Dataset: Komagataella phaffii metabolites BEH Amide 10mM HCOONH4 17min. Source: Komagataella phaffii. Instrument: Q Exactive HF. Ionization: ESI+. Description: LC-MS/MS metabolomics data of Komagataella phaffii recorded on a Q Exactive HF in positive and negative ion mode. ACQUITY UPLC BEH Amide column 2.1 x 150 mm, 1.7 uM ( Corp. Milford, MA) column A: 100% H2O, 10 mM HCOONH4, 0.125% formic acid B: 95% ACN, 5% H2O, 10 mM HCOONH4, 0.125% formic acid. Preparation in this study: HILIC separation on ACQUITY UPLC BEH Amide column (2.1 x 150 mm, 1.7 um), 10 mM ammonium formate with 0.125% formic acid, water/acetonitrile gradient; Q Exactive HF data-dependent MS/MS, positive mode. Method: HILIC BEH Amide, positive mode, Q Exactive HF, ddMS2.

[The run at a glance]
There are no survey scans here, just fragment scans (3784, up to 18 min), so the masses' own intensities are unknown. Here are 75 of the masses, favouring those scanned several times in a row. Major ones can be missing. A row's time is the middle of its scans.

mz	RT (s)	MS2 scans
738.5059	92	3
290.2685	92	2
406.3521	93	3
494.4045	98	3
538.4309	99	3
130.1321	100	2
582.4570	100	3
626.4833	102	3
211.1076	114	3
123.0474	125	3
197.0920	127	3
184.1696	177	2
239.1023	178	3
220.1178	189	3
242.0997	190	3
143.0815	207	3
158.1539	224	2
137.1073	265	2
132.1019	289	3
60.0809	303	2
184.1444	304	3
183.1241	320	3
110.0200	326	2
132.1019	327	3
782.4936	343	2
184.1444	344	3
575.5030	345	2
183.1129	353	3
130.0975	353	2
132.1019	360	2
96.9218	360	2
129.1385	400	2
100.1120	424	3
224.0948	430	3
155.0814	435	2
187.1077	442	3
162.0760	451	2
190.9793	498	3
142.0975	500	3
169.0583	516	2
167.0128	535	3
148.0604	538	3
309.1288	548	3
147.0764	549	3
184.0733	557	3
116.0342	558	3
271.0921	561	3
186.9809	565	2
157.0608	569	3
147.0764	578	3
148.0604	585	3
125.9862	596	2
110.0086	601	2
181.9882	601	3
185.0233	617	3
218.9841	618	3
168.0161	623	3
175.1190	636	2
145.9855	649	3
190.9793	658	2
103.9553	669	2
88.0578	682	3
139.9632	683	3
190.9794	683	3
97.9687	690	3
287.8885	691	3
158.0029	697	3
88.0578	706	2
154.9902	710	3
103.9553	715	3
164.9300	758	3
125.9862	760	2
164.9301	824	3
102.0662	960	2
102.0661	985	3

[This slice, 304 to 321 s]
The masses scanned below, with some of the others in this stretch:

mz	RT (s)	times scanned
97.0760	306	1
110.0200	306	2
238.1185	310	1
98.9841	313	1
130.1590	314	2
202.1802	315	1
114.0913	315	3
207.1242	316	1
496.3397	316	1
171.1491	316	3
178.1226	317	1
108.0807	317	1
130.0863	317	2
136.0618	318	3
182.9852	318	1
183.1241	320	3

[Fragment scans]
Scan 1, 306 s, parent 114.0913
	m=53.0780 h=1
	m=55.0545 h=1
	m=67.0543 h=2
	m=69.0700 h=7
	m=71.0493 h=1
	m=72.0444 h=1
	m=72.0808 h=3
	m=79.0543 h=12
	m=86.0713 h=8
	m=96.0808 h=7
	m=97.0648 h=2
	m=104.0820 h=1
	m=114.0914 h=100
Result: The ion is C6H12NO+.
Peak assignments: 55.0545: C4H7+ loss of C2H5NO | 67.0543: C5H7+ loss of CH5NO | 69.0700: C5H9+ loss of CH3NO | 71.0493: C4H7O+ loss of C2H5N | 72.0444: C3H6NO+ loss of C3H6 | 72.0808: C4H10N+ loss of C2H2O | 79.0543: C6H7+ loss of H2O + NH3 | 96.0808: C6H10N+ loss of H2O | 97.0648: C6H9O+ loss of NH3 | 114.0914: precursor
Candidates for C6H11NO [M+H]+, with the chance of each: Caprolactam, OC1=NCCCCC1, p=0.31 | 3-iminohexan-2-one, CCCC(=N)C(C)=O, p=0.05 | none of these, p=0.64

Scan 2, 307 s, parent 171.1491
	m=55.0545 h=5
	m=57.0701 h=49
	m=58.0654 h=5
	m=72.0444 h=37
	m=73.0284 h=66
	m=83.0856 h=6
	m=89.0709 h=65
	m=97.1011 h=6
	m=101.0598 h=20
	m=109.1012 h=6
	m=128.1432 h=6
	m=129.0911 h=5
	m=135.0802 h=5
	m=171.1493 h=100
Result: C9H19N2O+; most likely C9H18N2O as [M+H]+. No structure assigned.
Peak assignments: 55.0545: C4H7+ | 57.0701: C4H9+ | 58.0654: C3H8N+ | 72.0444: C3H6NO+ loss of C6H13N | 83.0856: C6H11+ loss of C3H8N2O | 89.0709: C3H9N2O+ loss of C6H10 | 97.1011: C7H13+ loss of C2H6N2O | 109.1012: C8H13+ loss of CH6N2O | 128.1432: C8H18N+ loss of HNCO | 171.1493: precursor
Candidates for C9H18N2O [M+H]+, with the chance of each: 3-Cyclohexyl-1,1-dimethylurea, CN(C)C(=O)NC1CCCCC1, p=0.14 | none of these, p=0.86

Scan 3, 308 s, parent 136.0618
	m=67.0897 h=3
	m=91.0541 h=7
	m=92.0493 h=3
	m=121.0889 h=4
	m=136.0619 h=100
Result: Best ion formula, uncertain: C5H6N5+.

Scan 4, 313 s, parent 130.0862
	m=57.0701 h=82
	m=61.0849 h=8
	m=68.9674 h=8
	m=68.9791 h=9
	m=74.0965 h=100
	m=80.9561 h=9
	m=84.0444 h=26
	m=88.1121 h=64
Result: C6H12NO2+; most likely C6H11NO2 as [M+H]+. No structure assigned.
Peak assignments: 57.0701: C4H9+ loss of C2H3NO2 | 74.0965: C4H12N+ loss of C2O2 | 84.0444: C4H6NO+ loss of C2H6O

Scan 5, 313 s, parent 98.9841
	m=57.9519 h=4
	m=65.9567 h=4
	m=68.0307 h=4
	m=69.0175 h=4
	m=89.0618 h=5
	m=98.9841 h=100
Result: Best ion formula, uncertain: H4O4P+. May be an in-source fragment.

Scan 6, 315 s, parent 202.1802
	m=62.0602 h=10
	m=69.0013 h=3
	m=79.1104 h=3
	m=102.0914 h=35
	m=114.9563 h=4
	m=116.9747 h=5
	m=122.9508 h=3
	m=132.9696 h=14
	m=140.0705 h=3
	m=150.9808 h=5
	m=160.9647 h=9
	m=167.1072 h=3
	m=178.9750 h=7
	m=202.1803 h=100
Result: [M+H]+ of C11H23NO2; best candidate, uncertain: 4-Hydroxy-1-(2-hydroxyethyl)-2,2,6,6-tetramethylpiperidine, CC1(C)CC(O)CC(C)(C)N1CCO.
Peak assignments: 62.0602: C2H8NO+ | 102.0914: C5H12NO+ | 202.1803: precursor
Candidates for C11H23NO2 [M+H]+, with the chance of each: 4-Hydroxy-1-(2-hydroxyethyl)-2,2,6,6-tetramethylpiperidine, CC1(C)CC(O)CC(C)(C)N1CCO, p=0.58 | 1-hydroxy-2,2,6-trimethyl-6-propylpiperidin-4-ol, CCCC1(C)CC(O)CC(C)(C)N1O, p=0.07 | 1-(2-hydroxyethyl)-2,2,5,5-tetramethylpiperidin-4-ol, CC1(C)CN(CCO)C(C)(C)CC1O, p=0.06 | 2,2-diethyl-1-hydroxy-6,6-dimethylpiperidin-4-ol, CCC1(CC)CC(O)CC(C)(C)N1O, p=0.03 | none of these, p=0.26

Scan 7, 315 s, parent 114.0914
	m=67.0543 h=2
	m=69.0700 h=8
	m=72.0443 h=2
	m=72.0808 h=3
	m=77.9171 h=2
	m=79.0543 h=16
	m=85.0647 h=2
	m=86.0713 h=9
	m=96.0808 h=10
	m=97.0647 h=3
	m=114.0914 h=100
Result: C6H12NO+; most likely C6H11NO as [M+H]+. No structure assigned.
Peak assignments: 67.0543: C5H7+ loss of CH5NO | 69.0700: C5H9+ loss of CH3NO | 72.0443: C3H6NO+ loss of C3H6 | 72.0808: C4H10N+ loss of C2H2O | 79.0543: C6H7+ loss of H2O + NH3 | 85.0647: C5H9O+ loss of CH3N | 96.0808: C6H10N+ loss of H2O | 97.0647: C6H9O+ loss of NH3 | 114.0914: precursor
Candidates for C6H11NO [M+H]+, with the chance of each: Caprolactam, OC1=NCCCCC1, p=0.34 | none of these, p=0.66

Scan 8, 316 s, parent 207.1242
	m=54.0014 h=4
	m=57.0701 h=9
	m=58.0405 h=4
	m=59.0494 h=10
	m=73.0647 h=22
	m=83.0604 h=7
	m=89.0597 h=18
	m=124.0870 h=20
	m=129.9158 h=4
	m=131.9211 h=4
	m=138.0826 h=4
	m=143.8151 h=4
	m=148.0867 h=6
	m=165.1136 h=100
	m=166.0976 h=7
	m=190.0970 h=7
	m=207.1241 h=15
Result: The ion is C10H15N4O+.
Peak assignments: 57.0701: C4H9+ | 59.0494: C3H7O+ | 73.0647: C4H9O+ | 83.0604: C4H7N2+ | 124.0870: C6H10N3+ loss of C4H5NO | 148.0867: C8H10N3+ loss of C2H5NO | 165.1136: C8H13N4+ loss of C2H2O | 166.0976: C8H12N3O+ loss of C2H3N | 190.0970: C10H12N3O+ loss of NH3 | 207.1241: precursor

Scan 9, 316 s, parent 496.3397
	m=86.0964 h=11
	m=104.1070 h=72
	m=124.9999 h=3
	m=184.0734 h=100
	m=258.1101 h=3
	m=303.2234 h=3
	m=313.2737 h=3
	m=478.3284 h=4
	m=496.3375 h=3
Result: lysophosphatidylcholine; LPC 16:0; C24H50NO7P; [M+H]+.
Peak assignments: 86.0964: C5H12N+ | 104.1070: C5H14NO+ | 184.0734: C5H15NO4P+ | 478.3284: C24H49NO6P+ loss of H2O | 496.3375: precursor

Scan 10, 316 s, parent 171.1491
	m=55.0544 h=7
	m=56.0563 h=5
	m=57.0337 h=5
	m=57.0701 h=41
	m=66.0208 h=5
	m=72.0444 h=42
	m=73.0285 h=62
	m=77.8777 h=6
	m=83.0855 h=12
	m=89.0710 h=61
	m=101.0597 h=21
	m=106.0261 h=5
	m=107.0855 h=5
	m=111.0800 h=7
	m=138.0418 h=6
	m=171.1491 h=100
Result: C9H19N2O+; most likely C9H18N2O as [M+H]+. No structure assigned.
Peak assignments: 55.0544: C4H7+ | 57.0337: C3H5O+ | 57.0701: C4H9+ | 72.0444: C3H6NO+ loss of C6H13N | 83.0855: C6H11+ loss of C3H8N2O | 89.0710: C3H9N2O+ loss of C6H10 | 107.0855: C8H11+ | 111.0800: C7H11O+ loss of C2H8N2 | 171.1491: precursor
Candidates for C9H18N2O [M+H]+, with the chance of each: 3-Cyclohexyl-1,1-dimethylurea, CN(C)C(=O)NC1CCCCC1, p=0.14 | none of these, p=0.86

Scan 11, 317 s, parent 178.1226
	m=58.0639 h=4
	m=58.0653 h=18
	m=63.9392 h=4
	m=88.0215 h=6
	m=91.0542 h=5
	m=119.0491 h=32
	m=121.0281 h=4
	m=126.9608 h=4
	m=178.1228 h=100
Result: The ion is C11H16NO+.
Peak assignments: 58.0653: C3H8N+ | 91.0542: C7H7+ loss of C4H9NO | 119.0491: C8H7O+ loss of C3H9N | 178.1228: precursor
Candidates for C11H16NO [M]+, with the chance of each: (2-formylphenyl)methyl-trimethylazanium, C[N+](C)(C)Cc1ccccc1C=O, p=0.29 | trimethyl(phenacyl)azanium, C[N+](C)(C)CC(=O)c1ccccc1, p=0.18 | (3-formylphenyl)methyl-trimethylazanium, C[N+](C)(C)Cc1cccc(C=O)c1, p=0.09 | (4-formylphenyl)methyl-trimethylazanium, C[N+](C)(C)Cc1ccc(C=O)cc1, p=0.05 | none of these, p=0.39

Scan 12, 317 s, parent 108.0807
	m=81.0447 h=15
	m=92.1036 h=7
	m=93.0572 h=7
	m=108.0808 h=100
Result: C7H10N+; most likely C7H9N as [M+H]+. No structure assigned.

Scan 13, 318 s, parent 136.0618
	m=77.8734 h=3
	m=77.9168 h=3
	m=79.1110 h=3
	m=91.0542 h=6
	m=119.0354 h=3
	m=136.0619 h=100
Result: The ion is C5H6N5+.

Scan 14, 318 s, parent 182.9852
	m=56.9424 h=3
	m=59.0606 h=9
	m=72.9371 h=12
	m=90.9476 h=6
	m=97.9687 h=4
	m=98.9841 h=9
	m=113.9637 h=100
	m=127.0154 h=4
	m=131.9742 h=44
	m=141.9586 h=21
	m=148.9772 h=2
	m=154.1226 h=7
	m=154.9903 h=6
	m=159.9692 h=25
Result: Likely inorganic or metal-containing ion.

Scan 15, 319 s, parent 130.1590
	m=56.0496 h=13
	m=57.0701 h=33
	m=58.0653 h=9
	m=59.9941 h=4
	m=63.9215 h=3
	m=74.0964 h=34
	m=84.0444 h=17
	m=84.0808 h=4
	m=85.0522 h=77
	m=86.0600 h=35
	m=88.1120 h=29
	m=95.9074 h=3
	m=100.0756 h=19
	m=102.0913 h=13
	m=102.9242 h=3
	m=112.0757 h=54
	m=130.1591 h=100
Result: The ion is C8H20N+.

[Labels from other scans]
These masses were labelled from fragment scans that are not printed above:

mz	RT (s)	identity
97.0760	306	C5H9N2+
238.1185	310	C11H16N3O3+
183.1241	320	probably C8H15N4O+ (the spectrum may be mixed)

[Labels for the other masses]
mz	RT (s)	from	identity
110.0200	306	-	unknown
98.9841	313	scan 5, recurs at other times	tentatively H4O4P+ (perhaps background, or a peak's tail)
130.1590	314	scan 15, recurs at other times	probably C8H20N+ (perhaps background, or a peak's tail)
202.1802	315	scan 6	tentatively 4-Hydroxy-1-(2-hydroxyethyl)-2,2,6,6-tetramethylpiperidine, C11H23NO2 [M+H]+, usually a lab contaminant
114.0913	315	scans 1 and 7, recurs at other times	probably C6H11NO [M+H]+ (perhaps background, or a peak's tail)
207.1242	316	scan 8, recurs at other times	C10H15N4O+ (perhaps background, or a peak's tail)
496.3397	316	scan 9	LPC 16:0, C24H50NO7P [M+H]+
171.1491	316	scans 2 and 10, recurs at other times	probably C9H18N2O [M+H]+ (perhaps background, or a peak's tail)
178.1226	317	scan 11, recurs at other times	C11H16NO+ (perhaps background, or a peak's tail)
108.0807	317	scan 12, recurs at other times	probably C7H9N [M+H]+ (perhaps background, or a peak's tail)
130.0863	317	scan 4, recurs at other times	probably C6H11NO2 [M+H]+ (perhaps background, or a peak's tail)
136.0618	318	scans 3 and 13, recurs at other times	tentatively C5H6N5+ (perhaps background, or a peak's tail)
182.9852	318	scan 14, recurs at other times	probably an inorganic or metal-containing ion (perhaps background, or a peak's tail)